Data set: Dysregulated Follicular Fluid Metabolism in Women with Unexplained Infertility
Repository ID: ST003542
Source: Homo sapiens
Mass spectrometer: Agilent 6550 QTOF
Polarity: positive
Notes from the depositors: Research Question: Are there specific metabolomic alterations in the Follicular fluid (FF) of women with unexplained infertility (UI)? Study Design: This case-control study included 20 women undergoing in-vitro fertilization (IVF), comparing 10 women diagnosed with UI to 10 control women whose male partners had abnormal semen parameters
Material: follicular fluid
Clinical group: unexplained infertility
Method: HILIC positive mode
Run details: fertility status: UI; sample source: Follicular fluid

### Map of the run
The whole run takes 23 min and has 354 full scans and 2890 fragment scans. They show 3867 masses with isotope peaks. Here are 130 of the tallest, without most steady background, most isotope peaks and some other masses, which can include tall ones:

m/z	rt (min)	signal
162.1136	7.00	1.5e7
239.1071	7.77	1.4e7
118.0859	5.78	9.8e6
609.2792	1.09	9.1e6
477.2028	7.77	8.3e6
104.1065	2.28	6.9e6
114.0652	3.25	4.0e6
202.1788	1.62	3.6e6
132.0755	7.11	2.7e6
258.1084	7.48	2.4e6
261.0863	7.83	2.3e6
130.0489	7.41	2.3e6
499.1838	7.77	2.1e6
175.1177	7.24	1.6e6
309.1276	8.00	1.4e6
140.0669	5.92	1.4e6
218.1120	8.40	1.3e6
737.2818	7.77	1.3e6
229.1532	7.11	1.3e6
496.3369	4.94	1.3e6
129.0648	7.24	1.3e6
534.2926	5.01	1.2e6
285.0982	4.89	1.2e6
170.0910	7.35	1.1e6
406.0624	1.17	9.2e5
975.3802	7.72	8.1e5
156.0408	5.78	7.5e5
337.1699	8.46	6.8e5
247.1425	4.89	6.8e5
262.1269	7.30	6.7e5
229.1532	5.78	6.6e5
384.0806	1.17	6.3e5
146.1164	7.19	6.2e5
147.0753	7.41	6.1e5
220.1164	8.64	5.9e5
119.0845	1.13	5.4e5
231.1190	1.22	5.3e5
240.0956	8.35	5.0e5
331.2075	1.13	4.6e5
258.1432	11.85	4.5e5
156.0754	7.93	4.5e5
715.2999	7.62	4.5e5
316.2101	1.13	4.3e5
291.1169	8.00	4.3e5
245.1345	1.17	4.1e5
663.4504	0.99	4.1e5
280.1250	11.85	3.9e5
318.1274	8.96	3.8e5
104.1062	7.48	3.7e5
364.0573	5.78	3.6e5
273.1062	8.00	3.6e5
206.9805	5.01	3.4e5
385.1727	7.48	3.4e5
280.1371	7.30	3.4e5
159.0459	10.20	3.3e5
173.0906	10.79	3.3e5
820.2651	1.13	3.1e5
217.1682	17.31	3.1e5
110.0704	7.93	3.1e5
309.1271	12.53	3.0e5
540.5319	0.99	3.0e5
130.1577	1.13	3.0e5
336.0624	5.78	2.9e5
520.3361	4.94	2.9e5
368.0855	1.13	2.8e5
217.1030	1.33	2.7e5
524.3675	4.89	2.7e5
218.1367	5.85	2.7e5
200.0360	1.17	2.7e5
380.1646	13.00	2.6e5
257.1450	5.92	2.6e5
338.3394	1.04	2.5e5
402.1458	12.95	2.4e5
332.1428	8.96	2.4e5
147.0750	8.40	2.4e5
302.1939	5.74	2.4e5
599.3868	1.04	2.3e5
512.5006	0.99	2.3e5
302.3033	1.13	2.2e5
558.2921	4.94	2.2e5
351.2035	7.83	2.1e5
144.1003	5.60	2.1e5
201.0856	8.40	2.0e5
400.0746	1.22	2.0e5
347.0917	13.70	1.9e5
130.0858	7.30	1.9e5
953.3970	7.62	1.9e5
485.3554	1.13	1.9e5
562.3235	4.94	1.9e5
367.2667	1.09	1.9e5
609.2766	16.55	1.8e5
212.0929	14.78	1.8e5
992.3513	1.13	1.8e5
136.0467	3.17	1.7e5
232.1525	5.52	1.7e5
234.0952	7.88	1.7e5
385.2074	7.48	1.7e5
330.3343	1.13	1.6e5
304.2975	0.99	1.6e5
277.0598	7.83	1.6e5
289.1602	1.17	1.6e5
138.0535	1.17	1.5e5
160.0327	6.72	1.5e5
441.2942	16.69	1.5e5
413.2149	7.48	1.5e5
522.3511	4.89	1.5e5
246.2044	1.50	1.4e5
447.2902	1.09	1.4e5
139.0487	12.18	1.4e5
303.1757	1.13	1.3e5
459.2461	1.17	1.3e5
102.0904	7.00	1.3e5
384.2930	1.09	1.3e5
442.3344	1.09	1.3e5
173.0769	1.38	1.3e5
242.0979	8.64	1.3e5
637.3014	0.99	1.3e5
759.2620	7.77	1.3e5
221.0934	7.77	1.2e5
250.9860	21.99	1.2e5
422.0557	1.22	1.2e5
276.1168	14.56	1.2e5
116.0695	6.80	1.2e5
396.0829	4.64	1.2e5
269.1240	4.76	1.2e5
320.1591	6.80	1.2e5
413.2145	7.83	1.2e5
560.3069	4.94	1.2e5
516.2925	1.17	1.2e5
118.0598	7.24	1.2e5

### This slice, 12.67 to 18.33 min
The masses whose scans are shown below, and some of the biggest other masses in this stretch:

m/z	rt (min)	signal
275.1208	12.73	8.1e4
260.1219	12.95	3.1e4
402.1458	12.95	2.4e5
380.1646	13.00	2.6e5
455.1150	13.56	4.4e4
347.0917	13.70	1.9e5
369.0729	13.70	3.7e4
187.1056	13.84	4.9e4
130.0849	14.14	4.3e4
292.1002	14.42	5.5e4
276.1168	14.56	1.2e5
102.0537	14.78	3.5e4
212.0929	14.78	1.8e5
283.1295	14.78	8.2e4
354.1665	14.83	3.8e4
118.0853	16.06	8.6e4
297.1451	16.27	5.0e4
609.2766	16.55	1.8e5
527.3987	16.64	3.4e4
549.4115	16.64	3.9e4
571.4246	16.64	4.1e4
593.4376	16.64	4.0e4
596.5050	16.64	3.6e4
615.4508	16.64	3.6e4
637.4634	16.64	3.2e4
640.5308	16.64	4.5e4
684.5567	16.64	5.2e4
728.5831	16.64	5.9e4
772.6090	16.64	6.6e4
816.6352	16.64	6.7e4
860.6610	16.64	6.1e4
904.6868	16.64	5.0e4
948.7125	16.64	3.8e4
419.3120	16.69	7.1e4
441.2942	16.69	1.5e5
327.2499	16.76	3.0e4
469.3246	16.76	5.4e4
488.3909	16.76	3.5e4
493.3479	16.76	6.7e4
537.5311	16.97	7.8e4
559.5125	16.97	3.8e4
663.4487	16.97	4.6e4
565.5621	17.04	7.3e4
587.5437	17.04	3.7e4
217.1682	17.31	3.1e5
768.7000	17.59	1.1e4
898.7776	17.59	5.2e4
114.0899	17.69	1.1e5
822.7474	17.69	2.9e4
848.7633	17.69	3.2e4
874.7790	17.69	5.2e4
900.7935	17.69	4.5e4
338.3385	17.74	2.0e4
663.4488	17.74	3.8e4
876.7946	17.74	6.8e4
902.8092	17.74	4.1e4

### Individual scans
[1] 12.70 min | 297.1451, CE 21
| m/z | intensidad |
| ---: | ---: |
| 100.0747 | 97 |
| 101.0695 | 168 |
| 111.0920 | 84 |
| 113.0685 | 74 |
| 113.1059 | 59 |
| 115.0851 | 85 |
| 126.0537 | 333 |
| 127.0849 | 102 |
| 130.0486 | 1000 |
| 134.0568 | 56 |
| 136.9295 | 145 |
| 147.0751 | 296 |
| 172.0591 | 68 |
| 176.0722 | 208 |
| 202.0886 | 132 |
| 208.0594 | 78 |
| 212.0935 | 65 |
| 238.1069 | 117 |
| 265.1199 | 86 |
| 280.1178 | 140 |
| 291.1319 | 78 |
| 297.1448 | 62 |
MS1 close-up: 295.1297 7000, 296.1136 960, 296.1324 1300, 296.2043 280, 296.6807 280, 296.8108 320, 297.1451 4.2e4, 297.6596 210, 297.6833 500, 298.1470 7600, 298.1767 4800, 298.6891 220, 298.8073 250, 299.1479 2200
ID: Formula only (level 4): C11H24N2O5S, [M+H]+.
Peak formulas, by exact mass: m/z 100.0747 C5H10NO+ (C6H15NO4S lost); m/z 101.0695 C4H9N2O+ (C7H16O4S lost); m/z 113.1059 C6H13N2+ (C5H12O5S lost); m/z 115.0851 C5H11N2O+ (C6H14O4S lost); m/z 126.0537 C6H8NO2+; m/z 127.0849 C6H11N2O+; m/z 130.0486 C5H8NO3+; m/z 147.0751 C5H11N2O3+ (C6H14O2S lost); m/z 176.0722 C7H14NO2S+ (C4H11NO3 lost); m/z 202.0886 C9H16NO2S+; m/z 212.0935 C7H18NO4S+ (C4H7NO lost); m/z 265.1199 C10H21N2O4S+ (CH4O lost); m/z 280.1178 C11H22NO5S+ (NH3 lost); m/z 297.1448 C11H25N2O5S+ (precursor)

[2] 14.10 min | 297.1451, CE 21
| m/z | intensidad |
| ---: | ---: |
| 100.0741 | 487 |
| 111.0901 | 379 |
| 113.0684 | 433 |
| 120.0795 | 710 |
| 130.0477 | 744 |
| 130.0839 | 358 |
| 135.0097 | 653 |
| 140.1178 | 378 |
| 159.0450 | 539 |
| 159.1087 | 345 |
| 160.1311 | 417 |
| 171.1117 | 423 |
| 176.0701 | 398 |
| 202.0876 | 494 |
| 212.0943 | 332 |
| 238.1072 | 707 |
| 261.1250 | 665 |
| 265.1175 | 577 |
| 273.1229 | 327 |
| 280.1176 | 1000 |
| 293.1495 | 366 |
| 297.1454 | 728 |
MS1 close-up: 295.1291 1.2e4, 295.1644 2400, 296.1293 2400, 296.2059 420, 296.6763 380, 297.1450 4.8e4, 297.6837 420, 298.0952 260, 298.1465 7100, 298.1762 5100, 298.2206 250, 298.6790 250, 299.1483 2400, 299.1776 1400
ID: Mass differences fit NH3 to 280.1176, 2 H2O to 261.1250. Low-mass fragments fit 120.0795 C8H10N+, 111.0901 C6H11N2+. Commonly read as 120.0795 (phenylalanine immonium), though other structures fit. Formula: undetermined. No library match.

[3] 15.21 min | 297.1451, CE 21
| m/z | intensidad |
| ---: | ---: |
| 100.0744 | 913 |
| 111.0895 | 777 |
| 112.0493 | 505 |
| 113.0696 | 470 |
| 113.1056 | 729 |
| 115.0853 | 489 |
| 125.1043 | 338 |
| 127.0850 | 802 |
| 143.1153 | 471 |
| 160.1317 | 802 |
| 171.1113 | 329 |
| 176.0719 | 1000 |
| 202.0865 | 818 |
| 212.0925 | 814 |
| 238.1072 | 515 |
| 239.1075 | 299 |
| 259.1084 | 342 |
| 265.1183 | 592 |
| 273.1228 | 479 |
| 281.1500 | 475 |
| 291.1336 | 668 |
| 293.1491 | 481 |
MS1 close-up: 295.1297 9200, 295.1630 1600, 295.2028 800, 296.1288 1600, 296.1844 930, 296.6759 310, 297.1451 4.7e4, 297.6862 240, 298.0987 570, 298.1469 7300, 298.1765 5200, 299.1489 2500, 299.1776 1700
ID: Mass differences fit CH4O to 265.1183. Low-mass fragments fit 115.0853 C5H11N2O+, 113.1056 C6H13N2+, 113.0696 C5H9N2O+, 112.0493 C4H6N3O+. Formula: undetermined. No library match.

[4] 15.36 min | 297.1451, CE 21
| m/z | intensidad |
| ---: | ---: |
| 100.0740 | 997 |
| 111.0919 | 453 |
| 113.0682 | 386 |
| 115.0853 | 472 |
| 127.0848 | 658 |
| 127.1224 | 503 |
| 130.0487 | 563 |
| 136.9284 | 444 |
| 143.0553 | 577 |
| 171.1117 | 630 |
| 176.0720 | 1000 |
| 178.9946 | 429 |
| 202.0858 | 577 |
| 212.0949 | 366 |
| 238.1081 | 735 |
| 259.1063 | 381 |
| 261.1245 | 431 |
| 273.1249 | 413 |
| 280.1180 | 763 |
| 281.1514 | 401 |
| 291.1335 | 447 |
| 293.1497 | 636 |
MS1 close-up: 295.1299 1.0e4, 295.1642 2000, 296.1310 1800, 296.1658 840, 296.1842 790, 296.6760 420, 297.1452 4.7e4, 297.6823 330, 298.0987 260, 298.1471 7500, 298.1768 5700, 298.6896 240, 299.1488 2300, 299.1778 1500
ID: Mass differences fit NH3 to 280.1180, 2 H2O to 261.1245. Low-mass fragments fit 130.0487 C5H8NO3+, 127.1224 C7H15N2+, 115.0853 C5H11N2O+. Candidate ion formulas, none certain: C11H25N2O5S+, score 0.38. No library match.

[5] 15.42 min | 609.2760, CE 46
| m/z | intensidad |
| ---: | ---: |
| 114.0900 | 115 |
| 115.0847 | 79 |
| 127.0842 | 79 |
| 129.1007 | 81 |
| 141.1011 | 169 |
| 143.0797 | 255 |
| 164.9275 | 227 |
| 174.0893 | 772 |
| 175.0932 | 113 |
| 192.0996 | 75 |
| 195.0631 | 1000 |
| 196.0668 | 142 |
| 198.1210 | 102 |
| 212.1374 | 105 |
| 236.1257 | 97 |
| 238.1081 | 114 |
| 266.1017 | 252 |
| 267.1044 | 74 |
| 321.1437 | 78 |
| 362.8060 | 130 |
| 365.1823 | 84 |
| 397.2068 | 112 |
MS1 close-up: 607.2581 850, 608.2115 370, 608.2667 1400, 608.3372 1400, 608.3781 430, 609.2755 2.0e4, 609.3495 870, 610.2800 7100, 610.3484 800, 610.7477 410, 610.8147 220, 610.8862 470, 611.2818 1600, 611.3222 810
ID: [M+H]+ of C33H40N2O9; best candidate, uncertain: Reserpine, COC(=O)C1C2CC3c4[nH]c5cc(OC)ccc5c4CCN3CC2CC(OC(=O)c2cc(OC)c(OC)c(OC)c2)C1OC.
Ranked candidates for C33H40N2O9 [M+H]+: Reserpine, COC(=O)C1C2CC3c4[nH]c5cc(OC)ccc5c4CCN3CC2CC(OC(=O)c2cc(OC)c(OC)c(OC)c2)C1OC: 62%; Methoserpidine, COC(=O)C1C2CC3c4[nH]c5ccc(OC)cc5c4CCN3CC2CC(OC(=O)c2cc(OC)c(OC)c(OC)c2)C1OC: 12%; something else: 26%
Peak formulas, by exact mass: m/z 114.0900 C6H12NO+; m/z 115.0847 C5H11N2O+; m/z 129.1007 C6H13N2O+; m/z 141.1011 C7H13N2O+; m/z 143.0797 C6H11N2O2+; m/z 174.0893 C11H12NO+; m/z 192.0996 C11H14NO2+; m/z 195.0631 C10H11O4+; m/z 236.1257 C13H18NO3+; m/z 238.1081 C15H14N2O+•; m/z 266.1017 C16H14N2O2+•; m/z 321.1437 C16H21N2O5+; m/z 365.1823 C22H25N2O3+

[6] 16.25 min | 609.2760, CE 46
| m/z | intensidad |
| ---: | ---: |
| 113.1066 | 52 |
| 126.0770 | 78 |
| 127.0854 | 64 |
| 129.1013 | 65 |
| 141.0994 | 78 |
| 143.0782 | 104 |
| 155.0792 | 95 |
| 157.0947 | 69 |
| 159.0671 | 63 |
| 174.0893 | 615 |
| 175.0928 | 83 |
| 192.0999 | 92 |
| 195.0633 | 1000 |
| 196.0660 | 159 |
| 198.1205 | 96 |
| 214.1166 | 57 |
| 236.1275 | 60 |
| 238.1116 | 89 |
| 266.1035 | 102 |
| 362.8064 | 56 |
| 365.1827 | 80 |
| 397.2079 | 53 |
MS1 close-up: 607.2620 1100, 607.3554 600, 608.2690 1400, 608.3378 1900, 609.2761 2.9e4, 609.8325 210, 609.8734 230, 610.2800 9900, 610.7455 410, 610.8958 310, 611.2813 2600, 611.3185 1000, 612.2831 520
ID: C33H40N2O9, [M+H]+: Reserpine or an isomer (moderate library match). COC(=O)C1C2CC3c4[nH]c5cc(OC)ccc5c4CCN3CC2CC(OC(=O)c2cc(OC)c(OC)c(OC)c2)C1OC.
Peak formulas, by exact mass: m/z 174.0893 C11H12NO+; m/z 192.0999 C11H14NO2+; m/z 195.0633 C10H11O4+; m/z 236.1275 C13H18NO3+; m/z 365.1827 C22H25N2O3+; m/z 397.2079 C23H29N2O4+

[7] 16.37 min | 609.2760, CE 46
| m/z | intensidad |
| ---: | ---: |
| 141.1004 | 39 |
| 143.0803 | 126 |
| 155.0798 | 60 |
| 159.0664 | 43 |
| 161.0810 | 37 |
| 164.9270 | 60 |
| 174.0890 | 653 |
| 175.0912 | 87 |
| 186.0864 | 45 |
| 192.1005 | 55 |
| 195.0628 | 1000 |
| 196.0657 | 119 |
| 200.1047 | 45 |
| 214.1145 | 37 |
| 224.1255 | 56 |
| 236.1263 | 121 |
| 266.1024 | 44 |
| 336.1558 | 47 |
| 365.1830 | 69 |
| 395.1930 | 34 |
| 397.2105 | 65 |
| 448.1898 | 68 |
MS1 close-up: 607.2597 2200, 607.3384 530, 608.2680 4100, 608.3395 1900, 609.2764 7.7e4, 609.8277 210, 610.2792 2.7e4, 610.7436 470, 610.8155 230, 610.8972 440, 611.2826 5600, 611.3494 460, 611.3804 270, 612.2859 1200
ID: Tentative: Reserpine (C33H40N2O9, [M+H]+), COC(=O)C1C2CC3c4[nH]c5cc(OC)ccc5c4CCN3CC2CC(OC(=O)c2cc(OC)c(OC)c(OC)c2)C1OC, or a close isomer.
Peak formulas, by exact mass: m/z 174.0890 C11H12NO+; m/z 192.1005 C11H14NO2+; m/z 195.0628 C10H11O4+; m/z 200.1047 C13H14NO+; m/z 224.1255 C12H18NO3+; m/z 236.1263 C13H18NO3+; m/z 336.1558 C21H22NO3+; m/z 365.1830 C22H25N2O3+; m/z 395.1930 C23H27N2O4+; m/z 397.2105 C23H29N2O4+

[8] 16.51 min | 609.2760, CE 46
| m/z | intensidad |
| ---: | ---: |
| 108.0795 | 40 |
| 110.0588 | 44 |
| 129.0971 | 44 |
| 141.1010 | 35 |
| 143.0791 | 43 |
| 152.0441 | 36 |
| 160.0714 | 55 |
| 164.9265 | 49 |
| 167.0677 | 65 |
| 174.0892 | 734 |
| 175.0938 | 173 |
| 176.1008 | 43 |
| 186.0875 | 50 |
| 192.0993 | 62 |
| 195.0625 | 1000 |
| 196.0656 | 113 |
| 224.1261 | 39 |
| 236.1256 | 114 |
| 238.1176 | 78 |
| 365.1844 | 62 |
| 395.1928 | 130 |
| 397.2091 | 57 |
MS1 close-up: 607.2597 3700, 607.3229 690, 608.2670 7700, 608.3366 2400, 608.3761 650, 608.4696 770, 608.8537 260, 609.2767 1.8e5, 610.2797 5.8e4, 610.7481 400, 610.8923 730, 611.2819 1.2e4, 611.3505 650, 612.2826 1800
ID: C33H40N2O9, [M+H]+: Reserpine or an isomer (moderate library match). COC(=O)C1C2CC3c4[nH]c5cc(OC)ccc5c4CCN3CC2CC(OC(=O)c2cc(OC)c(OC)c(OC)c2)C1OC. Compound class: Alkaloids and derivatives > Yohimbine alkaloids.
Peak formulas, by exact mass: m/z 174.0892 C11H12NO+; m/z 192.0993 C11H14NO2+; m/z 195.0625 C10H11O4+; m/z 224.1261 C12H18NO3+; m/z 236.1256 C13H18NO3+; m/z 365.1844 C22H25N2O3+; m/z 397.2091 C23H29N2O4+

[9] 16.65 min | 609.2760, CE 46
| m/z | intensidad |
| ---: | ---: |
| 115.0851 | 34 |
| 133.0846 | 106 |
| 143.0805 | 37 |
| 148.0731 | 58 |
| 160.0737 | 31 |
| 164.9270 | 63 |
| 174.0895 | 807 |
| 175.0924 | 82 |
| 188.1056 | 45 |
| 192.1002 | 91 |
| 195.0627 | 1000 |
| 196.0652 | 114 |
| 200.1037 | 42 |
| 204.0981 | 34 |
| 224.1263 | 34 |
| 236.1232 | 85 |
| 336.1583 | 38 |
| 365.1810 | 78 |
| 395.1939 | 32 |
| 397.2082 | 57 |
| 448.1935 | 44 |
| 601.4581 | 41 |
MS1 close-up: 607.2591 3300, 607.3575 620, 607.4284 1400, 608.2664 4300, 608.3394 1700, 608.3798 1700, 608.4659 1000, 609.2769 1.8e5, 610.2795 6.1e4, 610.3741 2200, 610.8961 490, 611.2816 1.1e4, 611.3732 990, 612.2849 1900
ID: [M+H]+ of C33H40N2O9. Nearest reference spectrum Reserpine, COC(=O)C1C2CC3c4[nH]c5cc(OC)ccc5c4CCN3CC2CC(OC(=O)c2cc(OC)c(OC)c(OC)c2)C1OC; the fit is partial, so an isomer is as likely.
Peak formulas, by exact mass: m/z 160.0737 C10H10NO+; m/z 174.0895 C11H12NO+; m/z 188.1056 C12H14NO+; m/z 192.1002 C11H14NO2+; m/z 195.0627 C10H11O4+; m/z 224.1263 C12H18NO3+; m/z 336.1583 C21H22NO3+; m/z 395.1939 C23H27N2O4+; m/z 397.2082 C23H29N2O4+; m/z 448.1935 C23H30NO8+ (C10H11NO lost)

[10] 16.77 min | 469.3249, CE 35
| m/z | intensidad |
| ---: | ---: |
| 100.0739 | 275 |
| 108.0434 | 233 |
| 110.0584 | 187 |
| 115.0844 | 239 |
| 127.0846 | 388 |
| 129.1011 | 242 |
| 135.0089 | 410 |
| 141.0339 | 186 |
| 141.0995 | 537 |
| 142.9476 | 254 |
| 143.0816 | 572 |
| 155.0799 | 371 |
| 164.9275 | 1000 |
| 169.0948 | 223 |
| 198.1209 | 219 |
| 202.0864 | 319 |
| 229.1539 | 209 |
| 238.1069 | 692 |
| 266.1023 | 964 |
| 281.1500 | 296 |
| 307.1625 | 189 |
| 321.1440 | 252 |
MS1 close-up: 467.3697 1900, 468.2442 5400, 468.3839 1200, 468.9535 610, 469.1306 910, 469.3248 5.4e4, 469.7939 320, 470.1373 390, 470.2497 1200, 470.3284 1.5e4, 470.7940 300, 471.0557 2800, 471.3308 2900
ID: Formula: undetermined. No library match.

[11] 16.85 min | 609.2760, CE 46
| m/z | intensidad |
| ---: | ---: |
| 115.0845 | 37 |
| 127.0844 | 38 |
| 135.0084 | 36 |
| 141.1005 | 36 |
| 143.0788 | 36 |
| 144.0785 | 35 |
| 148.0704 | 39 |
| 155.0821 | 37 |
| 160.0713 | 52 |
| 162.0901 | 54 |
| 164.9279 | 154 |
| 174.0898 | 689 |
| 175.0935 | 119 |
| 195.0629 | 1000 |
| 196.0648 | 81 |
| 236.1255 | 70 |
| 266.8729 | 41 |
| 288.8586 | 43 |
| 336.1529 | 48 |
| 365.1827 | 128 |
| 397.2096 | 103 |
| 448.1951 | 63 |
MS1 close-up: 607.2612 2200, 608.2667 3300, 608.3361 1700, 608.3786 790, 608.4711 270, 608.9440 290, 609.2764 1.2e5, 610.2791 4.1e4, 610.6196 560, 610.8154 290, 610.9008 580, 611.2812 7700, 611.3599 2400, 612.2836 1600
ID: Formula C33H40N2O9, ion [M+H]+. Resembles Reserpine (COC(=O)C1C2CC3c4[nH]c5cc(OC)ccc5c4CCN3CC2CC(OC(=O)c2cc(OC)c(OC)c(OC)c2)C1OC) but not peak for peak; possibly an isomer. Compound class: Alkaloids and derivatives > Yohimbine alkaloids.
Peak formulas, by exact mass: m/z 174.0898 C11H12NO+; m/z 195.0629 C10H11O4+; m/z 236.1255 C13H18NO3+; m/z 365.1827 C22H25N2O3+; m/z 397.2096 C23H29N2O4+

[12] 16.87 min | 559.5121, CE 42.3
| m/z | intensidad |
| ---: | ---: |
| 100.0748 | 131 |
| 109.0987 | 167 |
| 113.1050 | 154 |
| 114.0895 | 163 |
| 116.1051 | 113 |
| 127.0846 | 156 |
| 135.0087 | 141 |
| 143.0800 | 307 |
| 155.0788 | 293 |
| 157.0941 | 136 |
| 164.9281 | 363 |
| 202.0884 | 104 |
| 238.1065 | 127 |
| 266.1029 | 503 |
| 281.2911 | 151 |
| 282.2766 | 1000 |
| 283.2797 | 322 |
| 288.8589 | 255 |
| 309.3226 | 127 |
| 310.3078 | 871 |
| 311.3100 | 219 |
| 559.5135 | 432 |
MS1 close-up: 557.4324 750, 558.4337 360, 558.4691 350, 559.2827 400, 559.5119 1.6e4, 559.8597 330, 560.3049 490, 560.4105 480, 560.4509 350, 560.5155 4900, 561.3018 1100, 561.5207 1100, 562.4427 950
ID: C34H68N2NaO2+; most likely C34H68N2O2 as [M+Na]+. No structure assigned. This ion alone may not settle the call.
Peak formulas, by exact mass: m/z 100.0748 C5H10NO+; m/z 114.0895 C6H12NO+; m/z 116.1051 C6H14NO+; m/z 127.0846 C6H11N2O+; m/z 143.0800 C6H11N2O2+; m/z 155.0788 C5H12N2NaO2+; m/z 157.0941 C5H14N2NaO2+; m/z 282.2766 C18H36NO+; m/z 309.3226 C20H41N2+; m/z 310.3078 C20H40NO+; m/z 559.5135 C34H68N2NaO2+ (precursor)

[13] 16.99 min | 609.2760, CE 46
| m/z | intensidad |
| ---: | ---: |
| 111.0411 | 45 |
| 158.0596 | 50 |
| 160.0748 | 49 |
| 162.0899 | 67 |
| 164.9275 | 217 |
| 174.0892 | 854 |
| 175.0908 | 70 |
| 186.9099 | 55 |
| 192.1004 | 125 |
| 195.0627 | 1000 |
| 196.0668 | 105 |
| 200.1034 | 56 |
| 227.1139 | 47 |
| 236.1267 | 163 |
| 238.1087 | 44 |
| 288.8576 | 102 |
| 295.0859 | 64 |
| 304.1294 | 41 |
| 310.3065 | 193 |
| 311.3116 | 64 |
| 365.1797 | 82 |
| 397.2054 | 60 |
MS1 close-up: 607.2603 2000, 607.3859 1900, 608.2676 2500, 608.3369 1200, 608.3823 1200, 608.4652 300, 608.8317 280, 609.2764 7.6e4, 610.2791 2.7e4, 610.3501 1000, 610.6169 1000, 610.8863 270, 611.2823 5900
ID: Level 3: C33H40N2O9 | [M+H]+ | Reserpine or isomer | c1c(C(=O)OC2CC3CN4CCc5c([nH]c6cc(OC)ccc56)C4CC3C(C(=O)OC)C2OC)cc(OC)c(OC)c1OC. (Alkaloids and derivatives > Yohimbine alkaloids).
Peak formulas, by exact mass: m/z 160.0748 C10H10NO+; m/z 162.0899 C10H12NO+; m/z 174.0892 C11H12NO+; m/z 192.1004 C11H14NO2+; m/z 195.0627 C10H11O4+; m/z 236.1267 C13H18NO3+; m/z 304.1294 C20H18NO2+

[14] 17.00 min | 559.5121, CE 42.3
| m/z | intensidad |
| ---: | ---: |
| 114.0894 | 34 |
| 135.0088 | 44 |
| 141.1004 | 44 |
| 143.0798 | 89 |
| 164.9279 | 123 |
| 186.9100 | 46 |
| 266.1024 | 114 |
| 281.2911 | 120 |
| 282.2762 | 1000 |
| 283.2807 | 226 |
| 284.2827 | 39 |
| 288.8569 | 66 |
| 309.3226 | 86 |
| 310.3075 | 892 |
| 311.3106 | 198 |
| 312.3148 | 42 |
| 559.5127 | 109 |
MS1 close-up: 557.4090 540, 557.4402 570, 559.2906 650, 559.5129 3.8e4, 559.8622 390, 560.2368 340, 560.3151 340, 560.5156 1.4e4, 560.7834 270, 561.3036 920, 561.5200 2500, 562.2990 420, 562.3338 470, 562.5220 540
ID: C34H68N2NaO2+; most likely C34H68N2O2 as [M+Na]+. No structure assigned. This ion alone may not settle the call.
Peak formulas, by exact mass: m/z 141.1004 C7H13N2O+; m/z 143.0798 C6H11N2O2+; m/z 282.2762 C18H36NO+; m/z 309.3226 C20H41N2+; m/z 310.3075 C20H40NO+; m/z 559.5127 C34H68N2NaO2+ (precursor)

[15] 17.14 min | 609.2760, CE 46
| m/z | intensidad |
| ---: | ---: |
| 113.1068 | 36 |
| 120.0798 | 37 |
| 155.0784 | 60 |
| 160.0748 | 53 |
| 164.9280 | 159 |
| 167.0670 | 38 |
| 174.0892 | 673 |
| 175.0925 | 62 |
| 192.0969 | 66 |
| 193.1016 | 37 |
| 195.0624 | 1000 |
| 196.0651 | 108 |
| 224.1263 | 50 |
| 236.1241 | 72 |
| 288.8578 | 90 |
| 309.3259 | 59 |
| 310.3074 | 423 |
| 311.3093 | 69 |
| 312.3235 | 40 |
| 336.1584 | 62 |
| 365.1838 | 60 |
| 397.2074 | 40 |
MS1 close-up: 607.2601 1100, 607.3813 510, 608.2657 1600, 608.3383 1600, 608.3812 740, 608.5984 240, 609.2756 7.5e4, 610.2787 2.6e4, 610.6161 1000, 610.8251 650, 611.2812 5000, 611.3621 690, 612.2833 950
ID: [M+H]+ of C33H40N2O9. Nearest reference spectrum Reserpine, COC(=O)C1C2CC3c4[nH]c5cc(OC)ccc5c4CCN3CC2CC(OC(=O)c2cc(OC)c(OC)c(OC)c2)C1OC; the fit is partial, so an isomer is as likely. Class: Yohimbine alkaloids.
Peak formulas, by exact mass: m/z 160.0748 C10H10NO+; m/z 174.0892 C11H12NO+; m/z 195.0624 C10H11O4+; m/z 224.1263 C12H18NO3+; m/z 336.1584 C21H22NO3+; m/z 365.1838 C22H25N2O3+; m/z 397.2074 C23H29N2O4+

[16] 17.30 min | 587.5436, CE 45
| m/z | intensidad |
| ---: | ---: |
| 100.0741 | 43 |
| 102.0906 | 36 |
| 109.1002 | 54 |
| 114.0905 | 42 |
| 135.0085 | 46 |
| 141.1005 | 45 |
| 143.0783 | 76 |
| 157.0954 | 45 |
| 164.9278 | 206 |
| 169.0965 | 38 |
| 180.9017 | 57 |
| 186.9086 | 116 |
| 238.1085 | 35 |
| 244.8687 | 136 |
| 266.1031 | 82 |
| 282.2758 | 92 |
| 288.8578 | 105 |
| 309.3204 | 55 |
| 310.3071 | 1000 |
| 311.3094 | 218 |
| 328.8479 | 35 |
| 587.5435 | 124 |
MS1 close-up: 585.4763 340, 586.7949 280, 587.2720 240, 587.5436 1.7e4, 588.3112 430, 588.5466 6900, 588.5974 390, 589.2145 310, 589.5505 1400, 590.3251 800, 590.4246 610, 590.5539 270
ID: C36H72N2NaO2+; most likely C36H72N2O2 as [M+Na]+. No structure assigned. This ion alone may not settle the call.
Peak formulas, by exact mass: m/z 100.0741 C5H10NO+; m/z 109.1002 C8H13+; m/z 114.0905 C6H12NO+; m/z 141.1005 C7H13N2O+; m/z 143.0783 C4H12N2NaO2+; m/z 157.0954 C7H13N2O2+; m/z 282.2758 C18H36NO+; m/z 310.3071 C20H40NO+; m/z 587.5435 C36H72N2NaO2+ (precursor)

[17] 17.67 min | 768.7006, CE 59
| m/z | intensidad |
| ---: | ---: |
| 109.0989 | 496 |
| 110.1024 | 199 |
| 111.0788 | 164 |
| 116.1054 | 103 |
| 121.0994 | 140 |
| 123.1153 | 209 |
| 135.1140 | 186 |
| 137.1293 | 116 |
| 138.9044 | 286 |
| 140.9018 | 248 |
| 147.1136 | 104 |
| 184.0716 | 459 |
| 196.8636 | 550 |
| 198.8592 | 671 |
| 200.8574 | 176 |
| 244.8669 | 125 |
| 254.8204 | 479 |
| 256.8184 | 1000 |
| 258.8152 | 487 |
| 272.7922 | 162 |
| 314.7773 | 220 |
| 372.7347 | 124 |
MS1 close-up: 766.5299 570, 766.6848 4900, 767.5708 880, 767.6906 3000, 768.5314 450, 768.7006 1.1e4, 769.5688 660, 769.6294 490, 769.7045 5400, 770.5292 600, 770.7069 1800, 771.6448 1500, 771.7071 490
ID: Low-mass fragments fit 123.1153 C9H15+, 121.0994 C9H13+. Formula: undetermined. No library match.

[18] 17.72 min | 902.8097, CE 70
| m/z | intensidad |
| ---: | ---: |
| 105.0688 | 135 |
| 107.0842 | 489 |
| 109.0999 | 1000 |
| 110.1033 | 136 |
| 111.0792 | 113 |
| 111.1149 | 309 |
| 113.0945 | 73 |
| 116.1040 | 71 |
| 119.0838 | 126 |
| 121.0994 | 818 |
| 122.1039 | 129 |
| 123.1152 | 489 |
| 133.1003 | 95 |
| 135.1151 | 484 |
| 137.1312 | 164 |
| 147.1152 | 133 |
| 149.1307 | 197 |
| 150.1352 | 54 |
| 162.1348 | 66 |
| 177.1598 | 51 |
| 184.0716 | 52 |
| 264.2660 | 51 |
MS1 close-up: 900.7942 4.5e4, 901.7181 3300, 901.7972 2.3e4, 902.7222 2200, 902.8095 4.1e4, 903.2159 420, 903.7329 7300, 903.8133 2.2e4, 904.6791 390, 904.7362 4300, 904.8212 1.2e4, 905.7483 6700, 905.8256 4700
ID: Ion formula C57H108NO6+; adduct and structure open.
Peak formulas, by exact mass: m/z 105.0688 C8H9+; m/z 107.0842 C8H11+; m/z 109.0999 C8H13+; m/z 111.0792 C7H11O+; m/z 113.0945 C7H13O+; m/z 119.0838 C9H11+; m/z 121.0994 C9H13+; m/z 123.1152 C9H15+; m/z 133.1003 C10H13+; m/z 135.1151 C10H15+; m/z 137.1312 C10H17+; m/z 147.1152 C11H15+; m/z 149.1307 C11H17+; m/z 264.2660 C18H34N+

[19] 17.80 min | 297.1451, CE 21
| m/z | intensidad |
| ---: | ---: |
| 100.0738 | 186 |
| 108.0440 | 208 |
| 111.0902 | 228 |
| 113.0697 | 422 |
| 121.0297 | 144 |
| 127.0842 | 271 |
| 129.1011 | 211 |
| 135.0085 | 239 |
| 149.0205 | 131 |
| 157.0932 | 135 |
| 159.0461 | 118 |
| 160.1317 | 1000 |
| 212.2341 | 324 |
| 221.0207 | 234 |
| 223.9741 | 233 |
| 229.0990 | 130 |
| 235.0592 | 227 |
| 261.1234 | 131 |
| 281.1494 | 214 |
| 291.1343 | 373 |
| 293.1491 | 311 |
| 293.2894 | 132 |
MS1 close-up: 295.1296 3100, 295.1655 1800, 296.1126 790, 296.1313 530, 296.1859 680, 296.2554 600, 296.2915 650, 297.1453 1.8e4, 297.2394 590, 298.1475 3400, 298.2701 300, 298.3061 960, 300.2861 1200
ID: Mass differences fit 2 H2O to 261.1234. Low-mass fragments fit 113.0697 C5H9N2O+, 111.0902 C6H11N2+, 108.0440 C6H6NO+. Formula: undetermined. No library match.

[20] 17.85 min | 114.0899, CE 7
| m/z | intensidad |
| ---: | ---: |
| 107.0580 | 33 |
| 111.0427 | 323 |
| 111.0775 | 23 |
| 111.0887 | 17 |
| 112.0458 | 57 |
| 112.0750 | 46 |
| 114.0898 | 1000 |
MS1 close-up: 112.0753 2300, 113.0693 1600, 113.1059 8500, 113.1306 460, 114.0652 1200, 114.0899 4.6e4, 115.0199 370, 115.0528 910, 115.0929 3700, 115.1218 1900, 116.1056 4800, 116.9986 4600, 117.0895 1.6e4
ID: Best ion formula, uncertain: C6H12NO+. Possibly formed in the source.

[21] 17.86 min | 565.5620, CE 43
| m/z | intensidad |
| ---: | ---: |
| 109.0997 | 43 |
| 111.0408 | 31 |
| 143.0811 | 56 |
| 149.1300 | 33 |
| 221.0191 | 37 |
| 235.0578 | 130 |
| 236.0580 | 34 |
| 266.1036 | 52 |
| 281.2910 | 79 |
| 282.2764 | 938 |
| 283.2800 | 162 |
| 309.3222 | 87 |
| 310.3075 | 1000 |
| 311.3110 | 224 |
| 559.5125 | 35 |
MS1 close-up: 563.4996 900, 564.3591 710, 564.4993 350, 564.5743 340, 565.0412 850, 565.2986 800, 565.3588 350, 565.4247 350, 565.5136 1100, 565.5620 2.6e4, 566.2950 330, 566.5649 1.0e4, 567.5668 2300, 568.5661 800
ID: This mass peaks at the same time as that of scan 16, and the two masses fit one molecule, C36H72N2O2, as [M+Na]+ there and [M+H]+ here. [M+H]+ of C36H72N2O2; a weak lead is N-[2-(hexadecanoylamino)ethyl]octadecanamide, CCCCCCCCCCCCCCCCCC(=O)NCCNC(=O)CCCCCCCCCCCCCCC or something close to it.
Peak formulas, by exact mass: m/z 109.0997 C8H13+; m/z 143.0811 C6H11N2O2+; m/z 282.2764 C18H36NO+; m/z 309.3222 C20H41N2+; m/z 310.3075 C20H40NO+

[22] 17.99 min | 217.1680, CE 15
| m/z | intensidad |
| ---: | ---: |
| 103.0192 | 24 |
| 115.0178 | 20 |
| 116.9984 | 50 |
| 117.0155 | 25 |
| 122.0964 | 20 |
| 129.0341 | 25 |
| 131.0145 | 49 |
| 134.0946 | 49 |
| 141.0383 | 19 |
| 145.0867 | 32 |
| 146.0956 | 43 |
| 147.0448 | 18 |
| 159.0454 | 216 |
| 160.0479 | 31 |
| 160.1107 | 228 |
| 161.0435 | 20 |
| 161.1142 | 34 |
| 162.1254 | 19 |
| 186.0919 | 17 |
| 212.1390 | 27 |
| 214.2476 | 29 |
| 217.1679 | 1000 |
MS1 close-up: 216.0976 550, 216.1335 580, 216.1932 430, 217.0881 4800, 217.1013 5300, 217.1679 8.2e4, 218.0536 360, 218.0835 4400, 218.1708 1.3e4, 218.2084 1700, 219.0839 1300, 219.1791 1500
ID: Low-mass fragments fit 160.1107 C11H14N+, 146.0956 C10H12N+, 134.0946 C9H12N+. Formula: undetermined. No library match.

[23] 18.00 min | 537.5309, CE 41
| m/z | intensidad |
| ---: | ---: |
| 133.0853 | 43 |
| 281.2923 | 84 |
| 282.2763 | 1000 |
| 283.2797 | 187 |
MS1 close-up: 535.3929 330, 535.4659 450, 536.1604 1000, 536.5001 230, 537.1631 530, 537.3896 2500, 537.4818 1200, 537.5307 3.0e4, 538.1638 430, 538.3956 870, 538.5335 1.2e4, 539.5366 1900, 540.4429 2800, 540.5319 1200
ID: This mass peaks at the same time as that of scan 12, and together they fit one molecule, C34H68N2O2, as [M+Na]+ there and [M+H]+ here. [M+H]+ of C34H68N2O2; a weak lead is N-[2-(hexadecanoylamino)ethyl]hexadecanamide, CCCCCCCCCCCCCCCC(=O)NCCNC(=O)CCCCCCCCCCCCCCC or something close to it. A better scan would help confirm this.
Peak formulas, by exact mass: m/z 281.2923 C18H37N2+; m/z 282.2763 C18H36NO+

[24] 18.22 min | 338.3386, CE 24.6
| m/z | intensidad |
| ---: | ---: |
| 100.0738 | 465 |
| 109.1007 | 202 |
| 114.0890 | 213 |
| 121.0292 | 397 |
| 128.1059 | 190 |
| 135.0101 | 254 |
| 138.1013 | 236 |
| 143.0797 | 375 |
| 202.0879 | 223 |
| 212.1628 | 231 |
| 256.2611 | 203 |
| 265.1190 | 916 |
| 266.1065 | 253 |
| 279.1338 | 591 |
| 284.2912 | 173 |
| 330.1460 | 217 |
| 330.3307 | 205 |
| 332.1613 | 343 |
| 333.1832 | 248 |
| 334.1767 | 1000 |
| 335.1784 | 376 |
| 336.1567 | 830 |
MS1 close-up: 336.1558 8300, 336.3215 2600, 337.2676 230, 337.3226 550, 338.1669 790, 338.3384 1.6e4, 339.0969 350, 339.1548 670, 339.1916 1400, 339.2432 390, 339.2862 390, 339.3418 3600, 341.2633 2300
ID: Best ion formula, uncertain: C22H44NO+. A better scan would help confirm this. Much of the strong signal is not assigned to this ion.

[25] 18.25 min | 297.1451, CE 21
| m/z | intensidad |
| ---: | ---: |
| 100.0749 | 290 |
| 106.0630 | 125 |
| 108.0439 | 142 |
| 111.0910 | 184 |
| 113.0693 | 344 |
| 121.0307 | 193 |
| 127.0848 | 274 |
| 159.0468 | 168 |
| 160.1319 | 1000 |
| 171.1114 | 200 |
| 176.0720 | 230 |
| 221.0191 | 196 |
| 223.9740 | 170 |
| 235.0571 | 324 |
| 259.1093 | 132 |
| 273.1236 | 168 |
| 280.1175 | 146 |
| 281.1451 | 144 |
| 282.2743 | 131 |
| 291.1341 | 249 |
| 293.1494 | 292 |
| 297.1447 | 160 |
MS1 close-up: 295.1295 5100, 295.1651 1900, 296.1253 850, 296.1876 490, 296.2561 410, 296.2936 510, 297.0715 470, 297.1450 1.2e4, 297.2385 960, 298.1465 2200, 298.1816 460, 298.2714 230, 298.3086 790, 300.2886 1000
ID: Mass differences fit NH3 to 280.1175. Low-mass fragments fit 113.0693 C5H9N2O+, 111.0910 C6H11N2+, 108.0439 C6H6NO+. Formula: undetermined. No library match.

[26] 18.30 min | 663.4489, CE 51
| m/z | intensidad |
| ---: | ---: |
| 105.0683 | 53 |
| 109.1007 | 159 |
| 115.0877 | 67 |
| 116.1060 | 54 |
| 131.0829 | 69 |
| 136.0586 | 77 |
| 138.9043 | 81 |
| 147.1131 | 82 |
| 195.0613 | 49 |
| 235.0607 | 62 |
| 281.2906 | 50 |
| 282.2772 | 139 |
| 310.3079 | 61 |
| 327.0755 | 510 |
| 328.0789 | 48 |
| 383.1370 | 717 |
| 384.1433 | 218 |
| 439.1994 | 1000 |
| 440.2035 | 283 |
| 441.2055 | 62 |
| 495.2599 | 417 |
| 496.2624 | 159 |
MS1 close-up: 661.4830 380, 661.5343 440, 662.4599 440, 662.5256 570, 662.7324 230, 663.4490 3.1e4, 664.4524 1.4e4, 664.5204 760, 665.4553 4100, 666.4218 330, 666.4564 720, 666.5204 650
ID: [M+H]+ of C42H63O4P; probably Tris(2,4-di-tert-butylphenyl)phosphate, CC(C)(C)c1ccc(OP(=O)(Oc2ccc(C(C)(C)C)cc2C(C)(C)C)Oc2ccc(C(C)(C)C)cc2C(C)(C)C)c(C(C)(C)C)c1 or a near isomer.
Ranked candidates for C42H63O4P [M+H]+: Tris(2,4-di-tert-butylphenyl)phosphate, CC(C)(C)c1ccc(OP(=O)(Oc2ccc(C(C)(C)C)cc2C(C)(C)C)Oc2ccc(C(C)(C)C)cc2C(C)(C)C)c(C(C)(C)C)c1: 39%; something else: 61%
Peak formulas, by exact mass: m/z 105.0683 C8H9+; m/z 109.1007 C8H13+; m/z 327.0755 C18H16O4P+; m/z 383.1370 C22H24O4P+; m/z 439.1994 C26H32O4P+; m/z 495.2599 C30H40O4P+ (C12H24 lost)

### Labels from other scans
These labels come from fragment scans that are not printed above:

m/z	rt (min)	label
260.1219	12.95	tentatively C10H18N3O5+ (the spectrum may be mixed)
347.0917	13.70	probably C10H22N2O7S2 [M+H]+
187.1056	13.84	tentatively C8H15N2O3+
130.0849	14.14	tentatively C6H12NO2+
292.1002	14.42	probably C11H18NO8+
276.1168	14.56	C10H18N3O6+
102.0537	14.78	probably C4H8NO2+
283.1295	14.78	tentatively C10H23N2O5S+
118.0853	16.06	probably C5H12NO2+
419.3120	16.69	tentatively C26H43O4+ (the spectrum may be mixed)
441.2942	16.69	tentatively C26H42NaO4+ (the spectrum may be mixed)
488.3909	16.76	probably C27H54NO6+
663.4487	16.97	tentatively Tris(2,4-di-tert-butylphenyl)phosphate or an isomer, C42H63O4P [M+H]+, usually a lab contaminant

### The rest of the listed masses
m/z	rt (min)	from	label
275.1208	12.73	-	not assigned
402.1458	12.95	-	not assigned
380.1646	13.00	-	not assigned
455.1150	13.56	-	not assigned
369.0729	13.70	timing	probably [M+Na]+ of the molecule that gives 347.0917 (C10H22N2O7S2)
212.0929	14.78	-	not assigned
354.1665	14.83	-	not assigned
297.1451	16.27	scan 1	probably C11H24N2O5S [M+H]+
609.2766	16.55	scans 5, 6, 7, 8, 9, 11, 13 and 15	tentatively Reserpine, C33H40N2O9 [M+H]+, often an added standard
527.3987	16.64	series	likely an ethoxylated polymer, in a series 44.026 Da apart in neutral mass
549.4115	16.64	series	likely an ethoxylated polymer, in a series 44.026 Da apart in neutral mass
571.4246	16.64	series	likely an ethoxylated polymer, in a series 44.026 Da apart in neutral mass
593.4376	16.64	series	likely an ethoxylated polymer, in a series 44.026 Da apart in neutral mass
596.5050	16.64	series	likely an ethoxylated polymer, in a series 44.026 Da apart in neutral mass
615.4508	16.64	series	likely an ethoxylated polymer, in a series 44.026 Da apart in neutral mass
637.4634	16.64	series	likely an ethoxylated polymer, in a series 44.026 Da apart in neutral mass
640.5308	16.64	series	likely an ethoxylated polymer, in a series 44.026 Da apart in neutral mass
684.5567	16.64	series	likely an ethoxylated polymer, in a series 44.026 Da apart in neutral mass
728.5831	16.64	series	likely an ethoxylated polymer, in a series 44.026 Da apart in neutral mass
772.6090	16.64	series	likely an ethoxylated polymer, in a series 44.026 Da apart in neutral mass
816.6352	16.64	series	likely an ethoxylated polymer, in a series 44.026 Da apart in neutral mass
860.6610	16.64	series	likely an ethoxylated polymer, in a series 44.026 Da apart in neutral mass
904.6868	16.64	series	likely an ethoxylated polymer, in a series 44.026 Da apart in neutral mass
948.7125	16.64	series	likely an ethoxylated polymer, in a series 44.026 Da apart in neutral mass
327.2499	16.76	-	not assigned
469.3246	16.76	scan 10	not assigned
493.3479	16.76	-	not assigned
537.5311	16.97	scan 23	tentatively N-[2-(hexadecanoylamino)ethyl]hexadecanamide or an isomer, C34H68N2O2 [M+H]+, usually a lab contaminant
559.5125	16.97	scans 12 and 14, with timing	probably [M+Na]+ of the molecule that gives 537.5311 (tentatively N-[2-(hexadecanoylamino)ethyl]hexadecanamide or an isomer), usually a lab contaminant
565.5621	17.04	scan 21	tentatively N-[2-(hexadecanoylamino)ethyl]octadecanamide or an isomer, C36H72N2O2 [M+H]+, usually a lab contaminant
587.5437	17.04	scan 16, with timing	probably [M+Na]+ of the molecule that gives 565.5621 (tentatively N-[2-(hexadecanoylamino)ethyl]octadecanamide or an isomer), usually a lab contaminant
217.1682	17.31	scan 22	not assigned
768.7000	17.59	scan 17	not assigned
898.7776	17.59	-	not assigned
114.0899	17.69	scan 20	tentatively C6H12NO+
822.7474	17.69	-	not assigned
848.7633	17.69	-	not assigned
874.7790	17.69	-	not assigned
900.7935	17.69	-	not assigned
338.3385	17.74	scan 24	tentatively C22H44NO+ (the spectrum may be mixed)
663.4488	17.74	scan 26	likely Tris(2,4-di-tert-butylphenyl)phosphate or an isomer, C42H63O4P [M+H]+, usually a lab contaminant
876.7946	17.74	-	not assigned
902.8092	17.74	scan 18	C57H108NO6+

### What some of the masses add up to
- At 13.70 min, 2 masses probably come from one molecule, C10H22N2O7S2: 347.0917 [M+H]+ and 369.0729 [M+Na]+.
- At 16.97 min, 2 masses probably come from one molecule, tentatively N-[2-(hexadecanoylamino)ethyl]hexadecanamide or an isomer (C34H68N2O2), usually a lab contaminant: 537.5311 [M+H]+ and 559.5125 [M+Na]+.
- At 17.04 min, 2 masses probably come from one molecule, tentatively N-[2-(hexadecanoylamino)ethyl]octadecanamide or an isomer (C36H72N2O2), usually a lab contaminant: 565.5621 [M+H]+ and 587.5437 [M+Na]+.